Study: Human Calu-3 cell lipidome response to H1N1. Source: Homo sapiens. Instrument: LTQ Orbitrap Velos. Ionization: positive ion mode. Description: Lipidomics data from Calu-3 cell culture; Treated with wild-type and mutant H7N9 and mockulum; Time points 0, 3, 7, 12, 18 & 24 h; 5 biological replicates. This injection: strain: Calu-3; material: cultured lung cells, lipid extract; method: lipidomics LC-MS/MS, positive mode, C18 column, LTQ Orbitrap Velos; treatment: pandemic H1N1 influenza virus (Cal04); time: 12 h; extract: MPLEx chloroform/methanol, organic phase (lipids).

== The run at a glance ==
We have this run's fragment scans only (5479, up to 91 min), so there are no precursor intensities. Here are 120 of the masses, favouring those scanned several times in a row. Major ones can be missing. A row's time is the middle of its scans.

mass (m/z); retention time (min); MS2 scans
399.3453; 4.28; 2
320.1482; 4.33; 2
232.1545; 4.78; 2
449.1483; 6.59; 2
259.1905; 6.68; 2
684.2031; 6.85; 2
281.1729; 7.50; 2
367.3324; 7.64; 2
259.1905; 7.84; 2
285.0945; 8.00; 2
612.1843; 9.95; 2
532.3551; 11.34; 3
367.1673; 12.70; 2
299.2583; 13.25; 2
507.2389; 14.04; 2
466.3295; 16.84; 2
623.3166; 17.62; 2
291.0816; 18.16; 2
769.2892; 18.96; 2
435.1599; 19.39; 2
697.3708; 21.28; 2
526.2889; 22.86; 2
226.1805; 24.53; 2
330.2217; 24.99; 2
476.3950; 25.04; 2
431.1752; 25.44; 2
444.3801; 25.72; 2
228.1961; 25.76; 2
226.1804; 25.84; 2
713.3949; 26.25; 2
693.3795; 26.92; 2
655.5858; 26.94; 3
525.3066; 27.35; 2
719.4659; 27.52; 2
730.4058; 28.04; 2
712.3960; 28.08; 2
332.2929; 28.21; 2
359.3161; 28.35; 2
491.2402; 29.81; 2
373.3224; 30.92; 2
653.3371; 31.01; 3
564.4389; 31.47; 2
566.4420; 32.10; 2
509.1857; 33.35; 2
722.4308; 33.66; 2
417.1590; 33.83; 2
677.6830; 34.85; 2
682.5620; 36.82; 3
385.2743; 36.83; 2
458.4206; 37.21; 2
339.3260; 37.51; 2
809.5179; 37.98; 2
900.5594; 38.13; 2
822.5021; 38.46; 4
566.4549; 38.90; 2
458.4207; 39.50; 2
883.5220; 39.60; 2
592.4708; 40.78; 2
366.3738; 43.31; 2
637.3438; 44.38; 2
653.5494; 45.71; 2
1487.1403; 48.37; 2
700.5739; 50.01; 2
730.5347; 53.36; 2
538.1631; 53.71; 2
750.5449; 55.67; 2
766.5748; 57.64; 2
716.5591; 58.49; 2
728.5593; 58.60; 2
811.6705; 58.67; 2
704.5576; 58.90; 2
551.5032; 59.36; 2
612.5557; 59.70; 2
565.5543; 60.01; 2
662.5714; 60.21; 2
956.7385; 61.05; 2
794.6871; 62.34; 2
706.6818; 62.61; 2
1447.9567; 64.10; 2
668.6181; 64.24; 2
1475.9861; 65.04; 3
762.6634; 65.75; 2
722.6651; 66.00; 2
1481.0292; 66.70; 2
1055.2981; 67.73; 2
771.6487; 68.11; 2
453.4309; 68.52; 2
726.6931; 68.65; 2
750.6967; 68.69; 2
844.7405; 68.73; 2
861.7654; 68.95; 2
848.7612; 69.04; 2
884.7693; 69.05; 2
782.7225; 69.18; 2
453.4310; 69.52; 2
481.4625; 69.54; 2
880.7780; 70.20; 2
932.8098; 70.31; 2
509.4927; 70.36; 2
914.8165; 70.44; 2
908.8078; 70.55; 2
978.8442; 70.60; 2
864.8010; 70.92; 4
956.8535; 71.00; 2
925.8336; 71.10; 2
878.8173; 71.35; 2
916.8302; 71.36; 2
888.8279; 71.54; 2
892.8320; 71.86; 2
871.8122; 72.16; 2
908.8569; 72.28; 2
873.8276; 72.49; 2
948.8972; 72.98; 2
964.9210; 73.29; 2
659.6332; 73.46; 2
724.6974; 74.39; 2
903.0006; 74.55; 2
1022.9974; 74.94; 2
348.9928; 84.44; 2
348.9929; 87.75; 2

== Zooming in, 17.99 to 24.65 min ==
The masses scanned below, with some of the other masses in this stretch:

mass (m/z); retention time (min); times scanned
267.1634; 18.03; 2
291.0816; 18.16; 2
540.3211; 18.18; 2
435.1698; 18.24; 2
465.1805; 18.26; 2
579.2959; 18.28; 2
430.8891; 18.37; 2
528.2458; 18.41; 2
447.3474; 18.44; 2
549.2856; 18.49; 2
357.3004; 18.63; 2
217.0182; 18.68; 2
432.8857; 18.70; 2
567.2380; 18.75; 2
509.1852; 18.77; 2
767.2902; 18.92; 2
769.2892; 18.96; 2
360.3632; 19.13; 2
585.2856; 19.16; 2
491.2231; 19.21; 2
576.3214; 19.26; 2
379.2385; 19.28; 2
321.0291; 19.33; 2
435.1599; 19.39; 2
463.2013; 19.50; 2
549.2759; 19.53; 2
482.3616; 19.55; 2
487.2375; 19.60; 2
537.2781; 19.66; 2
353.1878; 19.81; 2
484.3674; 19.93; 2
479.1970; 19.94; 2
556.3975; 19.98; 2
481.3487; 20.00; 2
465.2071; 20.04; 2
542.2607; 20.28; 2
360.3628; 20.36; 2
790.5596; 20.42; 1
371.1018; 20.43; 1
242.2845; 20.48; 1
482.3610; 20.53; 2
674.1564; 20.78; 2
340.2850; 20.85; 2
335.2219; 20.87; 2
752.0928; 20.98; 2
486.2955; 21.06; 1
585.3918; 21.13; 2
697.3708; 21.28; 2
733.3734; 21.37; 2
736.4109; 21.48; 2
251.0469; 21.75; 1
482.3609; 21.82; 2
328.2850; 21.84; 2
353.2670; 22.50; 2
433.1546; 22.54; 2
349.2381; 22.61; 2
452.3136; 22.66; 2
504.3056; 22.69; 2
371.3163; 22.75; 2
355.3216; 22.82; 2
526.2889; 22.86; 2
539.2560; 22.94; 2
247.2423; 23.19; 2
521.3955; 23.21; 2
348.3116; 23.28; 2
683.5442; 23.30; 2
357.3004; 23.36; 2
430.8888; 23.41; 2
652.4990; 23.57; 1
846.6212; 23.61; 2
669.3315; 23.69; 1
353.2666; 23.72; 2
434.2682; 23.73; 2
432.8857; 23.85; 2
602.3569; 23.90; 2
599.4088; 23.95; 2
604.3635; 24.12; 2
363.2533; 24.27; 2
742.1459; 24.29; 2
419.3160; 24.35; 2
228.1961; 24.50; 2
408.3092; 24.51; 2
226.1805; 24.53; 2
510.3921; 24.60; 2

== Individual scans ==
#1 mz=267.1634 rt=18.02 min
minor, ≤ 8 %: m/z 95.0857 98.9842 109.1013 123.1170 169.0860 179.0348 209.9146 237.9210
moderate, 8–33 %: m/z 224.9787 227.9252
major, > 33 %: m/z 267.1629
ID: By mass alone: 123.1170 C9H15+, 109.1013 C8H13+, 95.0857 C7H11+. Formula: undetermined. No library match.

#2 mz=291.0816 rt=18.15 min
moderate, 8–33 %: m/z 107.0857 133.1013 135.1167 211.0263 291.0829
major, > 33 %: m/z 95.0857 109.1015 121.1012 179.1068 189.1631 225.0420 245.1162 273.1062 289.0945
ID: By mass alone: 133.1013 C10H13+, 121.1012 C9H13+, 109.1015 C8H13+, 107.0857 C8H11+, 95.0857 C7H11+. Formula: undetermined. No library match.

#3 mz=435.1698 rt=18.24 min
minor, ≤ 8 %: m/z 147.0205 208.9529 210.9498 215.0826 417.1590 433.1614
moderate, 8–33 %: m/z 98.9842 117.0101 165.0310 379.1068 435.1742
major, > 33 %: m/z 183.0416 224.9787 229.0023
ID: C19H33O7P2+; most likely C19H32O7P2 as [M+H]+. No structure assigned. A better scan would help confirm this. Confidence 0.76.
Annotated peaks: 98.9842 = H4O4P+; 147.0205 = C5H8O3P+; 165.0310 = C5H10O4P+; 229.0023 = C5H11O6P2+; 379.1068 = C15H25O7P2+ (C4H8 lost); 435.1742 = precursor
Ranked candidates for C19H32O7P2 [M+H]+: CC(C)(C)c1ccc(OP2OCC(CO)(COP(O)O)CO2)c(C(C)(C)C)c1 (in silico): 0.13; not listed: 0.87

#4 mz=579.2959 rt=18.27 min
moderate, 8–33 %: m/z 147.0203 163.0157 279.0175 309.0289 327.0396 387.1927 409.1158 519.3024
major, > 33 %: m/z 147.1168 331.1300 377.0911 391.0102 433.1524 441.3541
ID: By mass alone: 147.1168 C11H15+. Formula: undetermined. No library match.

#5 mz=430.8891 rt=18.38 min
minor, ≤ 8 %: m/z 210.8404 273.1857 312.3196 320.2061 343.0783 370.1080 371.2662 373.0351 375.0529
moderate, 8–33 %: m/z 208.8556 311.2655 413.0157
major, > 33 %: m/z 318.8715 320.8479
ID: Reads as inorganic or metal-containing ion. A better scan would help confirm this. Confidence 0.78.

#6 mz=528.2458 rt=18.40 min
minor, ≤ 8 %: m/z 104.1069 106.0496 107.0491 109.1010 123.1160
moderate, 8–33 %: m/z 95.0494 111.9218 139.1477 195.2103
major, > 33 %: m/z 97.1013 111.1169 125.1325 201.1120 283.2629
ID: By mass alone: 139.1477 C10H19+, 125.1325 C9H17+, 123.1160 C9H15+, 111.1169 C8H15+, 109.1010 C8H13+, 106.0496 C3H8NO3+, 104.1069 C5H14NO+, 97.1013 C7H13+, 95.0494 C6H7O+. Tentative formulas, best first: C25H38NO11+, score 0.31. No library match.

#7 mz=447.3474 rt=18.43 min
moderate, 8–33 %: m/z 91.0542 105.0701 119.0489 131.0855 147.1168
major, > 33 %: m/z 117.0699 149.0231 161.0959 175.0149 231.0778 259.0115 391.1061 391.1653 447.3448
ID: By mass alone: 147.1168 C11H15+, 131.0855 C10H11+, 117.0699 C9H9+, 105.0701 C8H9+, 91.0542 C7H7+. Formula: undetermined. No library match.

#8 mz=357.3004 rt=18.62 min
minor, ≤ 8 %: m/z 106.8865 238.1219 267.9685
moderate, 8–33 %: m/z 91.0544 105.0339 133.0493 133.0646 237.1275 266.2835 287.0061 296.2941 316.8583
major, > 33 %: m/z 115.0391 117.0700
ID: C21H41O4+; most likely C21H40O4 as [M+H]+. No structure assigned. Confidence 0.76.
Annotated peaks: 91.0544 = C7H7+; 105.0339 = C7H5O+; 115.0391 = C5H7O3+; 117.0700 = C9H9+; 133.0493 = C5H9O4+; 133.0646 = C9H9O+
Ranked candidates for C21H40O4 [M+H]+: 5-hexadecoxy-5-oxopentanoic acid, CCCCCCCCCCCCCCCCOC(=O)CCCC(=O)O: 0.06; bis(2-ethylhexyl) pentanedioate, CCCCC(CC)COC(=O)CCCC(=O)OCC(CC)CCCC: 0.04; not listed: 0.90

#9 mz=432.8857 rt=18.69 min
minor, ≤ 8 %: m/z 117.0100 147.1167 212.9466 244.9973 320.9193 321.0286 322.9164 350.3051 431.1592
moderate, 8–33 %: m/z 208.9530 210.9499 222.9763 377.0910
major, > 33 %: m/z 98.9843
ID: Reads as inorganic or metal-containing ion. Confidence 0.80.

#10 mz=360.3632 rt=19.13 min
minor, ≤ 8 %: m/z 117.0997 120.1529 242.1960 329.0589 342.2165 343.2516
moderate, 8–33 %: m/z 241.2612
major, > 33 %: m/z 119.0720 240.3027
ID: Ion formula C25H46N+; adduct and structure open. A better scan would help confirm this.

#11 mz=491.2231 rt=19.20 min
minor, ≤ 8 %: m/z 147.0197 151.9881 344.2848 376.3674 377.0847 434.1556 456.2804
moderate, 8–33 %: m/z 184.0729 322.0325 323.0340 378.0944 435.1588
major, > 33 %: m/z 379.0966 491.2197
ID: Precursor loses C4H8 to 435.1588. Tentative formulas, best first: C21H35N2O11+, score 0.12. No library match.

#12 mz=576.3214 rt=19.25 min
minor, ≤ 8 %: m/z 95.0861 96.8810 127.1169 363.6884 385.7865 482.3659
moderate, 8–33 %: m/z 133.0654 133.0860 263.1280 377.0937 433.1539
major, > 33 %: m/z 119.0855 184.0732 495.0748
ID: By mass alone: 119.0855 C9H11+, 95.0861 C7H11+. Formula: undetermined. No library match.

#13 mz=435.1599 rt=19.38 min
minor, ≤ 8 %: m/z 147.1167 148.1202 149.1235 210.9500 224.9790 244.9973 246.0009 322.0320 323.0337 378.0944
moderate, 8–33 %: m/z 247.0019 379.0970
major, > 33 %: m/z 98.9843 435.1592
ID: Precursor loses C4H8 to 379.0970. By mass alone: 147.1167 C11H15+. Formula: undetermined. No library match.

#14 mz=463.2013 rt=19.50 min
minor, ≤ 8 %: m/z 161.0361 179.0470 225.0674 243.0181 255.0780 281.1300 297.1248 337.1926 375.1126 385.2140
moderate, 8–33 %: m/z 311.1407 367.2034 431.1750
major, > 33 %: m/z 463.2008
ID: Precursor loses CH4O to 431.1750. Tentative formulas, best first: C21H37O7P2+, score 0.18. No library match.

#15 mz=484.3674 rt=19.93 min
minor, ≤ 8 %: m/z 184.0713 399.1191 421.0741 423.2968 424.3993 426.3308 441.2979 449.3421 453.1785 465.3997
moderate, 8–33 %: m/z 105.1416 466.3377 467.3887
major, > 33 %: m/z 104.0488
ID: Tentatively the lipid LPC O-16:0 (C24H52NO6P, [M+H]+). What was isolated is the M+2 isotope of that ion. Confidence 0.51.

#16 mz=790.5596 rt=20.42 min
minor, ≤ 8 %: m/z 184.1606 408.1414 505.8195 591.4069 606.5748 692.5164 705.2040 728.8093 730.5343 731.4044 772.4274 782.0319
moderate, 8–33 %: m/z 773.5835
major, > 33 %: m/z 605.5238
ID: Ion formula probably C42H81NO10P+. Confidence 0.55.
Annotated peaks: 408.1414 = C16H27NO9P+

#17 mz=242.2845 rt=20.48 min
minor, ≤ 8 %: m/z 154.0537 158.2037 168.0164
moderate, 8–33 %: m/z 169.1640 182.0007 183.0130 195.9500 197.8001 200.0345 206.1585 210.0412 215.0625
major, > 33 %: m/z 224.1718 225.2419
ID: Ion formula probably C16H36N+.

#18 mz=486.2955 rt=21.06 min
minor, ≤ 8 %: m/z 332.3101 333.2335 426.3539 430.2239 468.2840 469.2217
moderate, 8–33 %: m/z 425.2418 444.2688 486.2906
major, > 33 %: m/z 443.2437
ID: Ion formula probably C23H46NNaO6P+. A better scan would help confirm this.

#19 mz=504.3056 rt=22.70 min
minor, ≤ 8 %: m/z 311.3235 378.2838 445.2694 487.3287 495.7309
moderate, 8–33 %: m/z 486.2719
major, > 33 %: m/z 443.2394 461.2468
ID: Likely the lipid LPE 18:0 (C23H48NO7P, [M+Na]+). A better scan would help confirm this. Confidence 0.89.

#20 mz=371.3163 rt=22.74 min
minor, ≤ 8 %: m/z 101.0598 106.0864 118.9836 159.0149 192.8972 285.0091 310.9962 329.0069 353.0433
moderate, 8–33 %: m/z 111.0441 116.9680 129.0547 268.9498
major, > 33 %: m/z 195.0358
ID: Ion formula probably C22H43O4+. This spectrum alone may not be enough to confirm it. Some main peaks are unassigned, so the spectrum may be mixed.

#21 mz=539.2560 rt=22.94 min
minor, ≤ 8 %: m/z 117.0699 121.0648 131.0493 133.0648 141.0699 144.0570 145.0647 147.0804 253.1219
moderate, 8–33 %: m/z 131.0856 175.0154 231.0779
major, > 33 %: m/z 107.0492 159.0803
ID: By mass alone: 131.0856 C10H11+. Tentative formulas, best first: C31H40O6P+, score 0.29. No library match.

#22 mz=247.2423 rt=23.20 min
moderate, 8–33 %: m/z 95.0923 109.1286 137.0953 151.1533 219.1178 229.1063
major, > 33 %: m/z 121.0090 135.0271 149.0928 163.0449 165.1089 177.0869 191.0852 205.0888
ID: Ion formula C18H31+; adduct and structure open. A better scan would help confirm this. Some main peaks are unassigned, so the spectrum may be mixed.

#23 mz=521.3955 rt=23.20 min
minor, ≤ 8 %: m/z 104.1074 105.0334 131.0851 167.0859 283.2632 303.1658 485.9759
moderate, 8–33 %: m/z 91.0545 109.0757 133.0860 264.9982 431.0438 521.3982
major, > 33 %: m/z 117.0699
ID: Tentative formulas, best first: C30H53N2O5+, score 0.54. Under C30H53N2O5+: peaks explained: 283.2632 C18H35O2+, 167.0859 C13H11+, 131.0851 C10H11+, 117.0699 C9H9+, 109.0757 C6H9N2+, 105.0334 C7H5O+, 104.1074 C5H14NO+, 91.0545 C7H7+. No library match.

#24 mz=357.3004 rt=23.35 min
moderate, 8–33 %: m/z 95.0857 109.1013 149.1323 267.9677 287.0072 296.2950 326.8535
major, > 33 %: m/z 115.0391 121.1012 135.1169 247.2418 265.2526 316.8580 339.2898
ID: Ion formula C21H41O4+; adduct and structure open. Confidence 1.00. Likely class: Glycerolipids.
Annotated peaks: 95.0857 = C7H11+; 109.1013 = C8H13+; 115.0391 = C5H7O3+; 121.1012 = C9H13+; 135.1169 = C10H15+; 149.1323 = C11H17+; 247.2418 = C18H31+; 265.2526 = C18H33O+ (C3H8O3 lost); 339.2898 = C21H39O3+ (H2O lost)

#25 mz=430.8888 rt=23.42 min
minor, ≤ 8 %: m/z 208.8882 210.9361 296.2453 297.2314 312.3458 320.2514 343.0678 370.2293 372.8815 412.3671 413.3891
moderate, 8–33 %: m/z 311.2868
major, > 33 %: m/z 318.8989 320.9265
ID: Reads as inorganic or metal-containing ion. A better scan would help confirm this. Confidence 0.78.

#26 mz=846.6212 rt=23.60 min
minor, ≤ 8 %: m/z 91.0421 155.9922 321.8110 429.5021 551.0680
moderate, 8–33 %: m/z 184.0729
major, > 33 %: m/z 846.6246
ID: Tentatively the lipid PS 40:1 (C46H88NO10P, [M+H]+). A better scan would help confirm this. Confidence 0.65.
Annotated peaks: 184.0729 = C5H15NO4P+; 846.6246 = precursor

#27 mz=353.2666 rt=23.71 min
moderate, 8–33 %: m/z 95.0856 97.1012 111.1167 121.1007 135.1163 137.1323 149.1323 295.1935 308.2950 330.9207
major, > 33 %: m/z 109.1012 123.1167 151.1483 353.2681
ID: Ion formula probably C19H38NaO4+. Confidence 0.52.
Annotated peaks: 95.0856 = C7H11+; 97.1012 = C7H13+; 109.1012 = C8H13+; 111.1167 = C8H15+; 121.1007 = C9H13+; 123.1167 = C9H15+; 135.1163 = C10H15+; 137.1323 = C10H17+; 149.1323 = C11H17+; 151.1483 = C11H19+; 353.2681 = precursor

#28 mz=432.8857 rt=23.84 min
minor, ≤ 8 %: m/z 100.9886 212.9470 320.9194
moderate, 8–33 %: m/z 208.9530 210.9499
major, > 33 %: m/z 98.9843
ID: Reads as inorganic or metal-containing ion. Confidence 0.80.

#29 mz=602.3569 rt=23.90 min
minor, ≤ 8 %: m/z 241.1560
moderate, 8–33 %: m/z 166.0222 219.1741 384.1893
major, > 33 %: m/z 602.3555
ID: [M+Na]+ of C34H49N3O5, probably Cn1c(=O)n(Cc2cc(C(C)(C)C)c(O)c(C(C)(C)C)c2)c(=O)n(Cc2cc(C(C)(C)C)c(O)c(C(C)(C)C)c2)c1=O. Confidence 0.77.
Annotated peaks: 166.0222 = C4H5N3NaO3+; 219.1741 = C15H23O+ from *Cc1cc(C(C)(C)C)c(O)c(C(C)(C)C)c1; 384.1893 = C19H27N3NaO4+; 602.3555 = precursor
Ranked candidates for C34H49N3O5 [M+Na]+: Cn1c(=O)n(Cc2cc(C(C)(C)C)c(O)c(C(C)(C)C)c2)c(=O)n(Cc2cc(C(C)(C)C)c(O)c(C(C)(C)C)c2)c1=O: 0.77; not listed: 0.23

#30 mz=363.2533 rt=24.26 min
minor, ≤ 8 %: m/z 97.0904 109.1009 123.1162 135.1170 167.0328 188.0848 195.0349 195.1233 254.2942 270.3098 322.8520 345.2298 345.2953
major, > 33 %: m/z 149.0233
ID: [M+H]+ of C22H34O4; a weak lead is Diheptyl phthalate, CCCCCCCOC(=O)c1ccccc1C(=O)OCCCCCCC or something close to it. Confidence 0.61. Likely class: Benzene and substituted derivatives. A better scan would help confirm this.
Annotated peaks: 109.1009 = C8H13+; 123.1162 = C9H15+; 135.1170 = C10H15+; 149.0233 = C8H5O3+
Ranked candidates for C22H34O4 [M+H]+: Diheptyl phthalate, CCCCCCCOC(=O)c1ccccc1C(=O)OCCCCCCC: 0.24; Diisoheptyl phthalate, CC(C)CCCCOC(=O)c1ccccc1C(=O)OCCCCC(C)C: 0.06; not listed: 0.70

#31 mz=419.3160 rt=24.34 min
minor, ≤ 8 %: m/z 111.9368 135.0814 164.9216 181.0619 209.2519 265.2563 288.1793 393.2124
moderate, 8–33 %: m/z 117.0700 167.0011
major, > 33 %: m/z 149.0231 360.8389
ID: C26H43O4+; most likely C26H42O4 as [M+H]+. No structure assigned. Confidence 0.84.
Annotated peaks: 117.0700 = C9H9+; 135.0814 = C9H11O+; 149.0231 = C8H5O3+

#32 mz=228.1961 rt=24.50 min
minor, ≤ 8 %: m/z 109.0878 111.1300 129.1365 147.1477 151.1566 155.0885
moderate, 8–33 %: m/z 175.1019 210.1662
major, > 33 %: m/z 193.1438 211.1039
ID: Ion formula probably C13H26NO2+. A better scan would help confirm this. Some main peaks are unassigned, so the spectrum may be mixed.

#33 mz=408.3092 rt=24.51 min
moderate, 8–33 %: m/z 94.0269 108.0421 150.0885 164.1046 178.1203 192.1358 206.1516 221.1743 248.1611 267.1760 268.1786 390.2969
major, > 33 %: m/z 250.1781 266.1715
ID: Ion formula probably C22H43NNaO4+. A better scan would help confirm this. Confidence 0.72.
Annotated peaks: 94.0269 = C3H5NNaO+; 108.0421 = C4H7NNaO+; 150.0885 = C7H13NNaO+; 164.1046 = C8H15NNaO+; 178.1203 = C9H17NNaO+; 192.1358 = C10H19NNaO+; 206.1516 = C11H21NNaO+; 221.1743 = C11H25O4+; 248.1611 = C13H23NNaO2+; 250.1781 = C13H25NNaO2+; 266.1715 = C13H25NNaO3+; 390.2969 = C22H41NNaO3+ (H2O lost)

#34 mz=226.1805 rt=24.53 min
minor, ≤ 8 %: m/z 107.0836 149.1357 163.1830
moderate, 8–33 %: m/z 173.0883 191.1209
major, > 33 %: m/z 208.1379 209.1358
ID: Ion formula probably C13H24NO2+. A better scan would help confirm this. Some main peaks are unassigned, so the spectrum may be mixed.

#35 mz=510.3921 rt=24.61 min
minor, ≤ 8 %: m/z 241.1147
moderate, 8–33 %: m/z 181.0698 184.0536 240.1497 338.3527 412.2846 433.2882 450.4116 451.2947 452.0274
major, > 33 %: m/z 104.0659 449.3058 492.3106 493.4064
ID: Ion formula probably C26H57NO6P+.

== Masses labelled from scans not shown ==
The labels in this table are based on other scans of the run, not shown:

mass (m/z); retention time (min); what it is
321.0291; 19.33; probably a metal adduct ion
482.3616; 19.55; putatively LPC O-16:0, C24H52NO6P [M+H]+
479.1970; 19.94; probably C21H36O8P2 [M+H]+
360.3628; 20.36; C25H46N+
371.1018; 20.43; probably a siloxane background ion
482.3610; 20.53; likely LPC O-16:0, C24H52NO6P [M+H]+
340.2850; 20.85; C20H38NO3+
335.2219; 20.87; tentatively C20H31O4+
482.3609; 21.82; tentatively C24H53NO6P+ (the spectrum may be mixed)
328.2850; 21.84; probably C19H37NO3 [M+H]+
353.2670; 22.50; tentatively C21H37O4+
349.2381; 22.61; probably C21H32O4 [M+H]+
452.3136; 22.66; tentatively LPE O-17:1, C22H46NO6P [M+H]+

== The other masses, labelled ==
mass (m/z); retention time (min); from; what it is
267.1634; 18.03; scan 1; no label
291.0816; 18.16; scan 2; no label
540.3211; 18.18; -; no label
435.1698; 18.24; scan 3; probably C19H32O7P2 [M+H]+
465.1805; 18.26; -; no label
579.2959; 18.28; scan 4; no label
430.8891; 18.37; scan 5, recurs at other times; probably an inorganic or metal-containing ion (perhaps background, or a peak's tail)
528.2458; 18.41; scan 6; no label
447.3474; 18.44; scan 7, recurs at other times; no label (perhaps background, or a peak's tail)
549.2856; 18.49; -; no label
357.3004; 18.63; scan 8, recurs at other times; probably C21H40O4 [M+H]+ (perhaps background, or a peak's tail)
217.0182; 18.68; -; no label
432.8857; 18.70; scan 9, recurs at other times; probably an inorganic or metal-containing ion (perhaps background, or a peak's tail)
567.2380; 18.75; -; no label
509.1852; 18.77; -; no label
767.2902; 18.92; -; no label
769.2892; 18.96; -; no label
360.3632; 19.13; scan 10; probably C25H46N+
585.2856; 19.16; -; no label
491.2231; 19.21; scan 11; no label
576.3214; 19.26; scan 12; no label
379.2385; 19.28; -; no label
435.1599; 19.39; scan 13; no label
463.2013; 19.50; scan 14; no label
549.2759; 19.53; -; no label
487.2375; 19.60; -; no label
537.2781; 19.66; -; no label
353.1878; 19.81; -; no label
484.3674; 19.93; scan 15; perhaps an isotope peak of C24H53NO6P+
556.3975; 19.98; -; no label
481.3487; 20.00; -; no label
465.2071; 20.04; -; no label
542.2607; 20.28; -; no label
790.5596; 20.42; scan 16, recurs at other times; tentatively C42H81NO10P+ (perhaps background, or a peak's tail)
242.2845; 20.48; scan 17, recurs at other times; tentatively C16H36N+ (perhaps background, or a peak's tail)
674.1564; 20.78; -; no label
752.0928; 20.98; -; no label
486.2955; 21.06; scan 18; tentatively C23H46NNaO6P+
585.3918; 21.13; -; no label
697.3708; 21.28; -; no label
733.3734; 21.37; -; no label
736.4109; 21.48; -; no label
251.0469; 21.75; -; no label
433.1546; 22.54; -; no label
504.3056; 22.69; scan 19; likely LPE 18:0, C23H48NO7P [M+Na]+
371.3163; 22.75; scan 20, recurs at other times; tentatively C22H43O4+ (the spectrum may be mixed) (perhaps background, or a peak's tail)
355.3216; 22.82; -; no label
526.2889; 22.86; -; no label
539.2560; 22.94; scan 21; no label
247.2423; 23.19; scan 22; probably C18H31+ (the spectrum may be mixed)
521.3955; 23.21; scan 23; no label
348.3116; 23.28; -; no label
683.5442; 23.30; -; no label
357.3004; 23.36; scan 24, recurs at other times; C21H41O4+ (perhaps background, or a peak's tail)
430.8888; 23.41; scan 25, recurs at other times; probably an inorganic or metal-containing ion (perhaps background, or a peak's tail)
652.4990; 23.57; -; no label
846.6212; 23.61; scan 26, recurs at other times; tentatively PS 40:1, C46H88NO10P [M+H]+ (perhaps background, or a peak's tail)
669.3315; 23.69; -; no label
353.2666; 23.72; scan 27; tentatively C19H38NaO4+
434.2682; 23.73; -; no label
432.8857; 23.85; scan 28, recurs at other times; probably an inorganic or metal-containing ion (perhaps background, or a peak's tail)
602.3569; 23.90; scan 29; likely Cn1c(=O)n(Cc2cc(C(C)(C)C)c(O)c(C(C)(C)C)c2)c(=O)n(Cc2cc(C(C)(C)C)c(O)c(C(C)(C)C)c2)c1=O, C34H49N3O5 [M+Na]+, usually a lab contaminant
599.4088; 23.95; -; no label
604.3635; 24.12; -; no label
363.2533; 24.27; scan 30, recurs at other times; tentatively Diheptyl phthalate or an isomer, C22H34O4 [M+H]+, usually a lab contaminant (perhaps background, or a peak's tail)
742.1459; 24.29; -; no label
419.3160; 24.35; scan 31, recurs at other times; probably C26H42O4 [M+H]+ (perhaps background, or a peak's tail)
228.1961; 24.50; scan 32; tentatively C13H26NO2+ (the spectrum may be mixed)
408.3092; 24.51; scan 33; tentatively C22H43NNaO4+
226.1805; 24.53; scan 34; tentatively C13H24NO2+ (the spectrum may be mixed)
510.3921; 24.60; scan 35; tentatively C26H57NO6P+